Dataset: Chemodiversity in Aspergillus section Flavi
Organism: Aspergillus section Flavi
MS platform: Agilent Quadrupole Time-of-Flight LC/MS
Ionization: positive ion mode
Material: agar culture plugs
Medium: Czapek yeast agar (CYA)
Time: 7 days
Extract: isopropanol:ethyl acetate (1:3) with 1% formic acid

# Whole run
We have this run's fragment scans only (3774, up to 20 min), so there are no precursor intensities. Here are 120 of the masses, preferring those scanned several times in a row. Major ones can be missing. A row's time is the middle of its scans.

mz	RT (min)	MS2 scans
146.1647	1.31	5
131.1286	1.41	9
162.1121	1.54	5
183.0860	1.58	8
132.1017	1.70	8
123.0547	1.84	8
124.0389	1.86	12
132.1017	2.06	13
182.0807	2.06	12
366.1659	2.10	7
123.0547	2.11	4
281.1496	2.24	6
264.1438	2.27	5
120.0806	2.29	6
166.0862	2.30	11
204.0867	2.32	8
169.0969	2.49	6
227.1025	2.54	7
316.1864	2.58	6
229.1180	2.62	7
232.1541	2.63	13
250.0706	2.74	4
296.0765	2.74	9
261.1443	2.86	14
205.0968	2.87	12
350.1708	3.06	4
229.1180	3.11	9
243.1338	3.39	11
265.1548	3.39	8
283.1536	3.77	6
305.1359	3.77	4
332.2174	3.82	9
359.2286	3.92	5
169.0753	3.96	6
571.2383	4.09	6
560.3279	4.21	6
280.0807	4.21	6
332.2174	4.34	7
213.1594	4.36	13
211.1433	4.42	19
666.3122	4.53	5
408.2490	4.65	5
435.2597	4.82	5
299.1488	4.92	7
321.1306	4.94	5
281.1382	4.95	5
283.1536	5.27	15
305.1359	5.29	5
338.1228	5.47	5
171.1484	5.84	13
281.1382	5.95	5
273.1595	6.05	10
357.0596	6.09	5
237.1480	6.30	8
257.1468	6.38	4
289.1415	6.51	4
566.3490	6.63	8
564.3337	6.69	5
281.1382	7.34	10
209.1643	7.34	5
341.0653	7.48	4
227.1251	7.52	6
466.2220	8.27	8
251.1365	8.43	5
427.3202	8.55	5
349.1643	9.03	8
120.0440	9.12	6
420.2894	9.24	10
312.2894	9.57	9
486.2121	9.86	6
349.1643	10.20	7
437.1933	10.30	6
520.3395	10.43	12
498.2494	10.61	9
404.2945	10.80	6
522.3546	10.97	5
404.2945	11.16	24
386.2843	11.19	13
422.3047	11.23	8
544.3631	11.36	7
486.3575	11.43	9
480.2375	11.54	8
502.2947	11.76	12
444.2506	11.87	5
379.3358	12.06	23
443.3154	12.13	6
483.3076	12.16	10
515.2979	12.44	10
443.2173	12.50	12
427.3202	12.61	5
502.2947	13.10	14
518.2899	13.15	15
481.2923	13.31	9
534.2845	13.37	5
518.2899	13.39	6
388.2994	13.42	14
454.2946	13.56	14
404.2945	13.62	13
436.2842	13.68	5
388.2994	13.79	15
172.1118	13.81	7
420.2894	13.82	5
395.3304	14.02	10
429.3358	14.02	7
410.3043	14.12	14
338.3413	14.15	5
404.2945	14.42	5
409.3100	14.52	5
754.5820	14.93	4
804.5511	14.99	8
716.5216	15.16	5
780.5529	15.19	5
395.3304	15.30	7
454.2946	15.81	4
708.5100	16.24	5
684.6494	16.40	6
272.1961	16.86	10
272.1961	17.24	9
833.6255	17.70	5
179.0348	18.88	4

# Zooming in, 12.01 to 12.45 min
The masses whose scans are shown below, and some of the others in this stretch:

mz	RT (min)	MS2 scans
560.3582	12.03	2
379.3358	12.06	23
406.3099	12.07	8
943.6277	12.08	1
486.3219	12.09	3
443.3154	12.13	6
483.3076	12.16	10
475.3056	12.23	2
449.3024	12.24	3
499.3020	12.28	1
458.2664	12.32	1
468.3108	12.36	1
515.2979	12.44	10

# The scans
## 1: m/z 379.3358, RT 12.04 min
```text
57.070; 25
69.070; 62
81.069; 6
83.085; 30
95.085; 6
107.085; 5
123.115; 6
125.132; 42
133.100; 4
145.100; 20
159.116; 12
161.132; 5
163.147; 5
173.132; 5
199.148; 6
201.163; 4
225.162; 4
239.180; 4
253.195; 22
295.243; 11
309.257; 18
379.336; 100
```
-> Composition C28H43+; not identified further. Class: Steroids and steroid derivatives.
Peak assignments:
  57.070 C4H9+
  69.070 C5H9+
  81.069 C6H9+
  83.085 C6H11+
  95.085 C7H11+
  107.085 C8H11+
  125.132 C9H17+
  133.100 C10H13+
  145.100 C11H13+
  159.116 C12H15+
  161.132 C12H17+
  163.147 C12H19+
  173.132 C13H17+
  199.148 C15H19+
  201.163 C15H21+
  239.180 C18H23+
  253.195 C19H25+
  295.243 C22H31+
  309.257 C23H33+
  379.336 C28H43+ precursor
Structure candidates, most likely first:
  26% Ergosterol, CC(C)C(C)C=CC(C)C1CCC2C3=CC=C4CC(O)CCC4(C)C3CCC21C as [M+H-H2O]+
  8% CC(C)C(C)C=CC(C)C1CCC2C3C(O)C=C4CC(O)CCC4(C)C3CCC12C as [M+H-2H2O]+
  4% CC1=C(C=CC2=CCCC3(C)C2CCC3C(C)C=CC(C)C(C)C)CC(O)CC1 as [M+H-H2O]+
  3% ergosta-7,22-diene-3beta,6beta-diol, CC(C)C(C)C=CC(C)C1CCC2C3=CC(O)C4CC(O)CCC4(C)C3CCC21C as [M+H-2H2O]+
  59% not listed

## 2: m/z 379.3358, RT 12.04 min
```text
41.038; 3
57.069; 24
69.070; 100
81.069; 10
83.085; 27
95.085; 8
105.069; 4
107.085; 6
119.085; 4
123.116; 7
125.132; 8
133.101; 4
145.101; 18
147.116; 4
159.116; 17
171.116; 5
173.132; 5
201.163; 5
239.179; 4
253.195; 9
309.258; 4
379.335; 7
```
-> Composition C28H43+; not identified further. Class: Steroids and steroid derivatives.
Peak assignments:
  57.069 C4H9+
  69.070 C5H9+
  81.069 C6H9+
  83.085 C6H11+
  95.085 C7H11+
  107.085 C8H11+
  119.085 C9H11+
  123.116 C9H15+
  125.132 C9H17+
  133.101 C10H13+
  145.101 C11H13+
  159.116 C12H15+
  171.116 C13H15+
  173.132 C13H17+
  201.163 C15H21+
  239.179 C18H23+
  253.195 C19H25+
  379.335 C28H43+ precursor
Structure candidates, most likely first:
  26% Ergosterol, CC(C)C(C)C=CC(C)C1CCC2C3=CC=C4CC(O)CCC4(C)C3CCC21C as [M+H-H2O]+
  8% CC(C)C(C)C=CC(C)C1CCC2C3C(O)C=C4CC(O)CCC4(C)C3CCC12C as [M+H-2H2O]+
  4% CC1=C(C=CC2=CCCC3(C)C2CCC3C(C)C=CC(C)C(C)C)CC(O)CC1 as [M+H-H2O]+
  3% ergosta-7,22-diene-3beta,6beta-diol, CC(C)C(C)C=CC(C)C1CCC2C3=CC(O)C4CC(O)CCC4(C)C3CCC21C as [M+H-2H2O]+
  59% not listed

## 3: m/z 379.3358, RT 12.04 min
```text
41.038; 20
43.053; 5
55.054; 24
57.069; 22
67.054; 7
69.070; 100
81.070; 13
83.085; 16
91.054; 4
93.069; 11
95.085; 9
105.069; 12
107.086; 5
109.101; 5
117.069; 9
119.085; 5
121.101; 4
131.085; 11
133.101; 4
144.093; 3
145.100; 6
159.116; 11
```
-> Composition C28H43+; not identified further. Class: Steroids and steroid derivatives. A better scan would help confirm this.
Peak assignments:
  41.038 C3H5+
  43.053 C3H7+
  55.054 C4H7+
  57.069 C4H9+
  67.054 C5H7+
  69.070 C5H9+
  81.070 C6H9+
  83.085 C6H11+
  93.069 C7H9+
  95.085 C7H11+
  105.069 C8H9+
  107.086 C8H11+
  109.101 C8H13+
  117.069 C9H9+
  119.085 C9H11+
  131.085 C10H11+
  133.101 C10H13+
  145.100 C11H13+
  159.116 C12H15+
Structure candidates, most likely first:
  23% Ergosterol, CC(C)C(C)C=CC(C)C1CCC2C3=CC=C4CC(O)CCC4(C)C3CCC21C as [M+H-H2O]+
  7% CC(C)C(C)C=CC(C)C1CCC2C3C(O)C=C4CC(O)CCC4(C)C3CCC12C as [M+H-2H2O]+
  4% CC1=C(C=CC2=CCCC3(C)C2CCC3C(C)C=CC(C)C(C)C)CC(O)CC1 as [M+H-H2O]+
  3% ergosta-7,22-diene-3beta,6beta-diol, CC(C)C(C)C=CC(C)C1CCC2C3=CC(O)C4CC(O)CCC4(C)C3CCC21C as [M+H-2H2O]+
  63% not listed

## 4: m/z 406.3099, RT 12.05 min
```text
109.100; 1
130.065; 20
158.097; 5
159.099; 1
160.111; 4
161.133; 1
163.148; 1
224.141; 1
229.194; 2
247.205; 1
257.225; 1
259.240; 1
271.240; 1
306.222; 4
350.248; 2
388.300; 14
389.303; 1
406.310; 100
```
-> Ion C28H40NO+, likely [M+H]+ of C28H39NO; structure open.
Peak assignments:
  130.065 C9H8N+
  158.097 C11H12N+
  160.111 C11H14N+
  161.133 C12H17+
  163.148 C12H19+
  229.194 C17H25+
  257.225 C19H29+
  271.240 C20H31+
  306.222 C22H28N+
  350.248 C24H32NO+
  388.300 C28H38N+
  406.310 C28H40NO+ precursor
Structure candidates for C28H39NO [M+H]+, most likely first:
  13% Nominine, C=C1CCC2(C)C(C)CCC(O)C2(CCC=C(C)C)C1Cc1c[nH]c2ccccc12
  4% CC(C)=CCCC1(C)C2=C(CCC1O)C(C)(Cc1c[nH]c3ccccc13)C(C)CC2
  3% Thiersindole B, CC(C)=C1CCC2(C)C(O)CCC3C(C)(Cc4c[nH]c5ccccc45)C(C)CCC132
  80% not listed

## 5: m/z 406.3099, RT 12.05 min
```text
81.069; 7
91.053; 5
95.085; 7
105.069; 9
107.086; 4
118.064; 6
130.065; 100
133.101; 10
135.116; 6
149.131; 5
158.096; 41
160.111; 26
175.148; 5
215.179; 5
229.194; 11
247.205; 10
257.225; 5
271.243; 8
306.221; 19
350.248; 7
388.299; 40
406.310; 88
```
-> Ion C28H40NO+, likely [M+H]+ of C28H39NO; structure open.
Peak assignments:
  81.069 C6H9+
  95.085 C7H11+
  105.069 C8H9+
  107.086 C8H11+
  118.064 C8H8N+
  130.065 C9H8N+
  133.101 C10H13+
  135.116 C10H15+
  149.131 C11H17+
  158.096 C11H12N+
  160.111 C11H14N+
  175.148 C13H19+
  215.179 C16H23+
  229.194 C17H25+
  247.205 C17H27O+
  257.225 C19H29+
  271.243 C20H31+
  306.221 C22H28N+
  350.248 C24H32NO+
  388.299 C28H38N+
  406.310 C28H40NO+ precursor

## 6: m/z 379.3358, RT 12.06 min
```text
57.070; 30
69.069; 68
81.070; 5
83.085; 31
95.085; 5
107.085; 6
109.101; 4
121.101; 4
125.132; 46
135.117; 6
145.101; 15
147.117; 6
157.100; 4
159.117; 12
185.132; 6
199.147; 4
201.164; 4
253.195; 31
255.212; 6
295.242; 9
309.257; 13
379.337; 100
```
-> Tentatively Ergosterol, CC(C)C(C)C=CC(C)C1CCC2C3=CC=C4CC(O)CCC4(C)C3CCC21C (C28H44O, [M+H-H2O]+). Class: Steroids and steroid derivatives.
Peak assignments:
  57.070 C4H9+
  69.069 C5H9+
  81.070 C6H9+
  83.085 C6H11+
  95.085 C7H11+
  107.085 C8H11+
  109.101 C8H13+
  121.101 C9H13+
  125.132 C9H17+
  135.117 C10H15+
  145.101 C11H13+
  147.117 C11H15+
  157.100 C12H13+
  159.117 C12H15+
  185.132 C14H17+
  199.147 C15H19+
  201.164 C15H21+
  253.195 C19H25+
  295.242 C22H31+
  309.257 C23H33+
  379.337 C28H43+ precursor
Structure candidates for C28H44O [M+H-H2O]+, most likely first:
  57% Ergosterol, CC(C)C(C)C=CC(C)C1CCC2C3=CC=C4CC(O)CCC4(C)C3CCC21C
  43% not listed

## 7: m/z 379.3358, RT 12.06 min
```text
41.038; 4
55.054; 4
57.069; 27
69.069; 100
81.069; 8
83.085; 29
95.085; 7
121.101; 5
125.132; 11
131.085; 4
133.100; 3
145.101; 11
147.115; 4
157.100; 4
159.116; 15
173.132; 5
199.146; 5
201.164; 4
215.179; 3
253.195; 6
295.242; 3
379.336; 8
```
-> Composition C28H43+; not identified further. Class: Steroids and steroid derivatives.
Peak assignments:
  55.054 C4H7+
  57.069 C4H9+
  69.069 C5H9+
  81.069 C6H9+
  83.085 C6H11+
  95.085 C7H11+
  121.101 C9H13+
  125.132 C9H17+
  131.085 C10H11+
  145.101 C11H13+
  159.116 C12H15+
  173.132 C13H17+
  253.195 C19H25+
  379.336 C28H43+ precursor
Structure candidates, most likely first:
  26% Ergosterol, CC(C)C(C)C=CC(C)C1CCC2C3=CC=C4CC(O)CCC4(C)C3CCC21C as [M+H-H2O]+
  8% CC(C)C(C)C=CC(C)C1CCC2C3C(O)C=C4CC(O)CCC4(C)C3CCC12C as [M+H-2H2O]+
  4% CC1=C(C=CC2=CCCC3(C)C2CCC3C(C)C=CC(C)C(C)C)CC(O)CC1 as [M+H-H2O]+
  3% ergosta-7,22-diene-3beta,6beta-diol, CC(C)C(C)C=CC(C)C1CCC2C3=CC(O)C4CC(O)CCC4(C)C3CCC21C as [M+H-2H2O]+
  59% not listed

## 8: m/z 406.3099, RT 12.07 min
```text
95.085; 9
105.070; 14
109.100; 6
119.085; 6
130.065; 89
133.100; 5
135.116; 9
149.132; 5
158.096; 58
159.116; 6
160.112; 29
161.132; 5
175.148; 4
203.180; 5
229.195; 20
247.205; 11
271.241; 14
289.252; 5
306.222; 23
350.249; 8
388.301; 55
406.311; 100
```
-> Ion C28H40NO+, likely [M+H]+ of C28H39NO; structure open.
Peak assignments:
  95.085 C7H11+
  105.070 C8H9+
  109.100 C8H13+
  119.085 C9H11+
  130.065 C9H8N+
  133.100 C10H13+
  135.116 C10H15+
  149.132 C11H17+
  158.096 C11H12N+
  159.116 C12H15+
  160.112 C11H14N+
  161.132 C12H17+
  175.148 C13H19+
  203.180 C15H23+
  229.195 C17H25+
  247.205 C17H27O+
  271.241 C20H31+
  289.252 C20H33O+
  306.222 C22H28N+
  350.249 C24H32NO+
  388.301 C28H38N+
  406.311 C28H40NO+ precursor

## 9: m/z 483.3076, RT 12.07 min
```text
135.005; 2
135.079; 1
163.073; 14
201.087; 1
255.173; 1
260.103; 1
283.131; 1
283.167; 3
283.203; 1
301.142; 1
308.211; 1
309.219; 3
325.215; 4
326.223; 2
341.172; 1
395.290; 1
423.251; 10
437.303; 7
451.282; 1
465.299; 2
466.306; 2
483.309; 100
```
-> Ion C28H44NaO5+, likely [M+Na]+ of C28H44O5; structure open.
Peak assignments:
  135.005 C5H4NaO3+
  135.079 C9H11O+
  163.073 C8H12NaO2+
  283.131 C16H20NaO3+
  283.167 C17H24NaO2+
  283.203 C18H28NaO+
  326.223 C22H30O2+•
  341.172 C19H26NaO4+
  395.290 C25H40NaO2+
  423.251 C25H36NaO4+
  437.303 C27H42NaO3+
  451.282 C27H40NaO4+
  466.306 C28H43NaO4+•
  483.309 C28H44NaO5+ precursor

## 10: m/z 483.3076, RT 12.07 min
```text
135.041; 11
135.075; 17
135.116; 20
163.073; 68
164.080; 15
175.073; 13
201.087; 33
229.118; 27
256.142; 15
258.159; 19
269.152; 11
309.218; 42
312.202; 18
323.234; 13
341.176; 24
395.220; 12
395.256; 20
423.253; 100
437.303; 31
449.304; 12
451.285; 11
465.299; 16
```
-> Ion C28H44NaO5+, likely [M+Na]+ of C28H44O5; structure open. A better scan would help confirm this.
Peak assignments:
  135.041 C6H8NaO2+
  135.116 C10H15+
  163.073 C8H12NaO2+
  175.073 C9H12NaO2+
  201.087 C11H14NaO2+
  256.142 C15H21NaO2+•
  258.159 C15H23NaO2+•
  269.152 C18H21O2+
  309.218 C20H30NaO+
  323.234 C21H32NaO+
  395.220 C23H32NaO4+
  437.303 C27H42NaO3+

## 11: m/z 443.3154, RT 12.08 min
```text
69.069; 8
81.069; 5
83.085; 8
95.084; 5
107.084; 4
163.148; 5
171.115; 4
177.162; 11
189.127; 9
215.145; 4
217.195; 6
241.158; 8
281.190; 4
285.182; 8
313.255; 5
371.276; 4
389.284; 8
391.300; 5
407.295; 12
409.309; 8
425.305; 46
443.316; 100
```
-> Composition C28H43O4+; not identified further.
Peak assignments:
  69.069 C5H9+
  81.069 C6H9+
  83.085 C6H11+
  95.084 C7H11+
  163.148 C12H19+
  189.127 C13H17O+
  217.195 C16H25+
  241.158 C17H21O+
  281.190 C20H25O+
  389.284 C28H37O+
  407.295 C28H39O2+
  425.305 C28H41O3+
  443.316 C28H43O4+ precursor

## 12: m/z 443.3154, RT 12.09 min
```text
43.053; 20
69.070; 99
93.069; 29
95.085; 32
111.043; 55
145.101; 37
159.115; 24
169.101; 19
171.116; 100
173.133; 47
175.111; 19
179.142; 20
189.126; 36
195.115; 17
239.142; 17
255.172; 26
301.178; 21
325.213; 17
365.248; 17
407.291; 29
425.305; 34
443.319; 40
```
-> Ion C28H43O4+, likely [M+H]+ of C28H42O4; structure open.
Peak assignments:
  43.053 C3H7+
  69.070 C5H9+
  93.069 C7H9+
  95.085 C7H11+
  111.043 C6H7O2+
  145.101 C11H13+
  169.101 C13H13+
  171.116 C13H15+
  173.133 C13H17+
  175.111 C12H15O+
  179.142 C12H19O+
  189.126 C13H17O+
  239.142 C17H19O+
  301.178 C19H25O3+
  365.248 C25H33O2+
  425.305 C28H41O3+
  443.319 C28H43O4+ precursor
Structure candidates for C28H42O4 [M+H]+, most likely first:
  21% CC(C)C(C)C=CC(C)C1CC(=O)C2=C3C(O)C4OC45CC(O)CCC5(C)C3CCC21C
  79% not listed

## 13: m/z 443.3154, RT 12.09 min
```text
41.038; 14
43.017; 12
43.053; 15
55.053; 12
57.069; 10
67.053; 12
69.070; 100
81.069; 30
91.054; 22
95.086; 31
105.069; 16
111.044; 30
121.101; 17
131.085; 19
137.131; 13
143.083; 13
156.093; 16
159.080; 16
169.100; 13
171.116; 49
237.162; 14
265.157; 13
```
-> Ion C28H43O4+, likely [M+H]+ of C28H42O4; structure open.
Peak assignments:
  41.038 C3H5+
  43.017 C2H3O+
  43.053 C3H7+
  55.053 C4H7+
  57.069 C4H9+
  67.053 C5H7+
  69.070 C5H9+
  81.069 C6H9+
  91.054 C7H7+
  95.086 C7H11+
  105.069 C8H9+
  111.044 C6H7O2+
  121.101 C9H13+
  131.085 C10H11+
  156.093 C12H12+•
  159.080 C11H11O+
  169.100 C13H13+
  171.116 C13H15+
  237.162 C18H21+

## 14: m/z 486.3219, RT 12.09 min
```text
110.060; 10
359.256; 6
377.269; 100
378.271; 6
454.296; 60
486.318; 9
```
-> Mass differences fit CH4O to 454.296. Low-mass fragments fit 110.060 C6H8NO+. Formula: undetermined. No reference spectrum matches.

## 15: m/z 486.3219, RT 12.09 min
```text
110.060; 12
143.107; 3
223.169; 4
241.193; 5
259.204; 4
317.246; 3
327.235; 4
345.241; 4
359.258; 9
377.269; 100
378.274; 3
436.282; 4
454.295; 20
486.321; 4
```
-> Mass differences fit CH4O to 454.295. Ranked ion formulas (unconfirmed): C29H44NO5+, score 0.57. Assuming C29H44NO5+: peaks explained: 454.295 C28H40NO4+, 436.282 C28H38NO3+, 377.269 C23H37O4+, 359.258 C23H35O3+, 241.193 C18H25+, 110.060 C6H8NO+. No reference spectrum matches.

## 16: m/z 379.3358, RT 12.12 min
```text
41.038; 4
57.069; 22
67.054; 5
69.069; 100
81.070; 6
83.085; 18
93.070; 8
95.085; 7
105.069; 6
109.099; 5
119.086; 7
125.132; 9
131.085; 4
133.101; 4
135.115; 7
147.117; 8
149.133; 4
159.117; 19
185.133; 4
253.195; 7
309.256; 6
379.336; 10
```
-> Composition C28H43+; not identified further. Class: Steroids and steroid derivatives.
Peak assignments:
  41.038 C3H5+
  57.069 C4H9+
  67.054 C5H7+
  69.069 C5H9+
  81.070 C6H9+
  83.085 C6H11+
  93.070 C7H9+
  95.085 C7H11+
  105.069 C8H9+
  119.086 C9H11+
  125.132 C9H17+
  131.085 C10H11+
  147.117 C11H15+
  149.133 C11H17+
  159.117 C12H15+
  253.195 C19H25+
  309.256 C23H33+
  379.336 C28H43+ precursor
Structure candidates, most likely first:
  26% Ergosterol, CC(C)C(C)C=CC(C)C1CCC2C3=CC=C4CC(O)CCC4(C)C3CCC21C as [M+H-H2O]+
  8% CC(C)C(C)C=CC(C)C1CCC2C3C(O)C=C4CC(O)CCC4(C)C3CCC12C as [M+H-2H2O]+
  4% CC1=C(C=CC2=CCCC3(C)C2CCC3C(C)C=CC(C)C(C)C)CC(O)CC1 as [M+H-H2O]+
  3% ergosta-7,22-diene-3beta,6beta-diol, CC(C)C(C)C=CC(C)C1CCC2C3=CC(O)C4CC(O)CCC4(C)C3CCC21C as [M+H-2H2O]+
  59% not listed

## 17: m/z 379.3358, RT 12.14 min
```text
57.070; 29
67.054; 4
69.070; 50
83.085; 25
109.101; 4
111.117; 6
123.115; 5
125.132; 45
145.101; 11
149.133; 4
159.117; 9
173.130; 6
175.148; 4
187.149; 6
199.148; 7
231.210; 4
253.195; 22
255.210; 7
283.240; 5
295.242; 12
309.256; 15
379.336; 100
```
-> Composition C28H43+; not identified further. Class: Steroids and steroid derivatives.
Peak assignments:
  57.070 C4H9+
  67.054 C5H7+
  69.070 C5H9+
  83.085 C6H11+
  109.101 C8H13+
  111.117 C8H15+
  125.132 C9H17+
  145.101 C11H13+
  149.133 C11H17+
  159.117 C12H15+
  175.148 C13H19+
  187.149 C14H19+
  199.148 C15H19+
  231.210 C17H27+
  253.195 C19H25+
  255.210 C19H27+
  283.240 C21H31+
  295.242 C22H31+
  309.256 C23H33+
  379.336 C28H43+ precursor
Structure candidates, most likely first:
  26% Ergosterol, CC(C)C(C)C=CC(C)C1CCC2C3=CC=C4CC(O)CCC4(C)C3CCC21C as [M+H-H2O]+
  8% CC(C)C(C)C=CC(C)C1CCC2C3C(O)C=C4CC(O)CCC4(C)C3CCC12C as [M+H-2H2O]+
  4% CC1=C(C=CC2=CCCC3(C)C2CCC3C(C)C=CC(C)C(C)C)CC(O)CC1 as [M+H-H2O]+
  3% ergosta-7,22-diene-3beta,6beta-diol, CC(C)C(C)C=CC(C)C1CCC2C3=CC(O)C4CC(O)CCC4(C)C3CCC21C as [M+H-2H2O]+
  59% not listed

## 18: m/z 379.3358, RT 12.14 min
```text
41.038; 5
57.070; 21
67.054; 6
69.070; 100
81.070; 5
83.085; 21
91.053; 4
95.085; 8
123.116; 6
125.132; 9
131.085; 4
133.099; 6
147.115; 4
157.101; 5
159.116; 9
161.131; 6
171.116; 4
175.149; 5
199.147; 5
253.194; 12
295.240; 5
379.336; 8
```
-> Composition C28H43+; not identified further. Class: Steroids and steroid derivatives.
Peak assignments:
  41.038 C3H5+
  57.070 C4H9+
  67.054 C5H7+
  69.070 C5H9+
  81.070 C6H9+
  83.085 C6H11+
  95.085 C7H11+
  123.116 C9H15+
  125.132 C9H17+
  131.085 C10H11+
  157.101 C12H13+
  159.116 C12H15+
  161.131 C12H17+
  175.149 C13H19+
  199.147 C15H19+
  253.194 C19H25+
  295.240 C22H31+
  379.336 C28H43+ precursor
Structure candidates, most likely first:
  26% Ergosterol, CC(C)C(C)C=CC(C)C1CCC2C3=CC=C4CC(O)CCC4(C)C3CCC21C as [M+H-H2O]+
  8% CC(C)C(C)C=CC(C)C1CCC2C3C(O)C=C4CC(O)CCC4(C)C3CCC12C as [M+H-2H2O]+
  4% CC1=C(C=CC2=CCCC3(C)C2CCC3C(C)C=CC(C)C(C)C)CC(O)CC1 as [M+H-H2O]+
  3% ergosta-7,22-diene-3beta,6beta-diol, CC(C)C(C)C=CC(C)C1CCC2C3=CC(O)C4CC(O)CCC4(C)C3CCC21C as [M+H-2H2O]+
  59% not listed

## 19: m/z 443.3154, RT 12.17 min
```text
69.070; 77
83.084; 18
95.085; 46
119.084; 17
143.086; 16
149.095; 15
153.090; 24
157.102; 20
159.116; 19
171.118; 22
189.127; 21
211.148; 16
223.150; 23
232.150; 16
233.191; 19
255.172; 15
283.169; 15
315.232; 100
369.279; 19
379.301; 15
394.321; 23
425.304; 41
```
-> Composition C28H43O4+; not identified further.
Peak assignments:
  69.070 C5H9+
  95.085 C7H11+
  143.086 C11H11+
  149.095 C10H13O+
  153.090 C9H13O2+
  157.102 C12H13+
  159.116 C12H15+
  189.127 C13H17O+
  211.148 C16H19+
  283.169 C19H23O2+
  315.232 C21H31O2+
  369.279 C25H37O2+
  379.301 C27H39O+
  425.304 C28H41O3+

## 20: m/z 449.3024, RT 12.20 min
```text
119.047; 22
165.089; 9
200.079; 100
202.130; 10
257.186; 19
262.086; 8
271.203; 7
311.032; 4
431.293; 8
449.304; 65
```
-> Composition C28H42NaO3+; not identified further. Another ion of the same compound would help confirm this. Some main peaks are unassigned, so the spectrum may be mixed.

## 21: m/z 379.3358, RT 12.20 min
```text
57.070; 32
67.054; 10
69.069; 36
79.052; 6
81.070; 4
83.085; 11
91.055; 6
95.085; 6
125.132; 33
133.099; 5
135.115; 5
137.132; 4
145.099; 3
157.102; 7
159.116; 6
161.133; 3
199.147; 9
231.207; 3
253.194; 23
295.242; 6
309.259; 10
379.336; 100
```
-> Composition C28H43+; not identified further. Class: Steroids and steroid derivatives.
Peak assignments:
  57.070 C4H9+
  67.054 C5H7+
  69.069 C5H9+
  81.070 C6H9+
  83.085 C6H11+
  91.055 C7H7+
  95.085 C7H11+
  125.132 C9H17+
  137.132 C10H17+
  157.102 C12H13+
  159.116 C12H15+
  199.147 C15H19+
  253.194 C19H25+
  295.242 C22H31+
  309.259 C23H33+
  379.336 C28H43+ precursor
Structure candidates, most likely first:
  26% Ergosterol, CC(C)C(C)C=CC(C)C1CCC2C3=CC=C4CC(O)CCC4(C)C3CCC21C as [M+H-H2O]+
  8% CC(C)C(C)C=CC(C)C1CCC2C3C(O)C=C4CC(O)CCC4(C)C3CCC12C as [M+H-2H2O]+
  4% CC1=C(C=CC2=CCCC3(C)C2CCC3C(C)C=CC(C)C(C)C)CC(O)CC1 as [M+H-H2O]+
  3% ergosta-7,22-diene-3beta,6beta-diol, CC(C)C(C)C=CC(C)C1CCC2C3=CC(O)C4CC(O)CCC4(C)C3CCC21C as [M+H-2H2O]+
  59% not listed

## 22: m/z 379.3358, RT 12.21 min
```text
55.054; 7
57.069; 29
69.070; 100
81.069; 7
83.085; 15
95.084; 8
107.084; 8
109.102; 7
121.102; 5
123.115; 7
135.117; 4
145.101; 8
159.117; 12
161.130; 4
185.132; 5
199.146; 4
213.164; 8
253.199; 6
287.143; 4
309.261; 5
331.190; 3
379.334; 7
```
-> Composition C28H43+; not identified further. Class: Steroids and steroid derivatives.
Peak assignments:
  55.054 C4H7+
  57.069 C4H9+
  69.070 C5H9+
  81.069 C6H9+
  83.085 C6H11+
  107.084 C8H11+
  109.102 C8H13+
  121.102 C9H13+
  135.117 C10H15+
  145.101 C11H13+
  159.117 C12H15+
  185.132 C14H17+
  213.164 C16H21+
  379.334 C28H43+ precursor

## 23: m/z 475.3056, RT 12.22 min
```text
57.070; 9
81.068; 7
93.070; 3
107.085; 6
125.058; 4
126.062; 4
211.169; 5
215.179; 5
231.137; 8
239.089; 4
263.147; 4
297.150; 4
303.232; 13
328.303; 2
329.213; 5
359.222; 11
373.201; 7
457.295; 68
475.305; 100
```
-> Tentative composition C28H43O6+. A better scan would help confirm this.
Peak assignments:
  57.070 C4H9+
  107.085 C8H11+
  125.058 C7H9O2+
  211.169 C13H23O2+
  215.179 C16H23+
  231.137 C15H19O2+
  263.147 C12H23O6+
  303.232 C20H31O2+
  359.222 C22H31O4+
  373.201 C22H29O5+
  457.295 C28H41O5+
  475.305 C28H43O6+ precursor

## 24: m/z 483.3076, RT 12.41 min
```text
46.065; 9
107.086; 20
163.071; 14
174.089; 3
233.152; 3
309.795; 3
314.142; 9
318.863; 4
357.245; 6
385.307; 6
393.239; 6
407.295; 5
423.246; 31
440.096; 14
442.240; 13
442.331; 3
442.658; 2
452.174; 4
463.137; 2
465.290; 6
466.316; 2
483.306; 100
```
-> Low-mass fragments fit 107.086 C8H11+, 46.065 C2H8N+. Formula: undetermined. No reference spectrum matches.

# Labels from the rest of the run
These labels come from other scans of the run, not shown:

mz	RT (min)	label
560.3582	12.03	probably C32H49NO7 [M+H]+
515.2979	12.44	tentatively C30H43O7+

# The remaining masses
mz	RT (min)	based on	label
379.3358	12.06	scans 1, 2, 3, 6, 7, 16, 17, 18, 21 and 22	tentatively Ergosterol, C28H44O [M+H-H2O]+
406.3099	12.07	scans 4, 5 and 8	probably C28H39NO [M+H]+
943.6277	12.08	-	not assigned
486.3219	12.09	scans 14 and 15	not assigned
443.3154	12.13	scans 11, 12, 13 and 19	probably C28H42O4 [M+H]+
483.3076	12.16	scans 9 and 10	probably C28H44O5 [M+Na]+
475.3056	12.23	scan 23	tentatively C28H43O6+
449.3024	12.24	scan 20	probably C28H42NaO3+ (the spectrum may be mixed)
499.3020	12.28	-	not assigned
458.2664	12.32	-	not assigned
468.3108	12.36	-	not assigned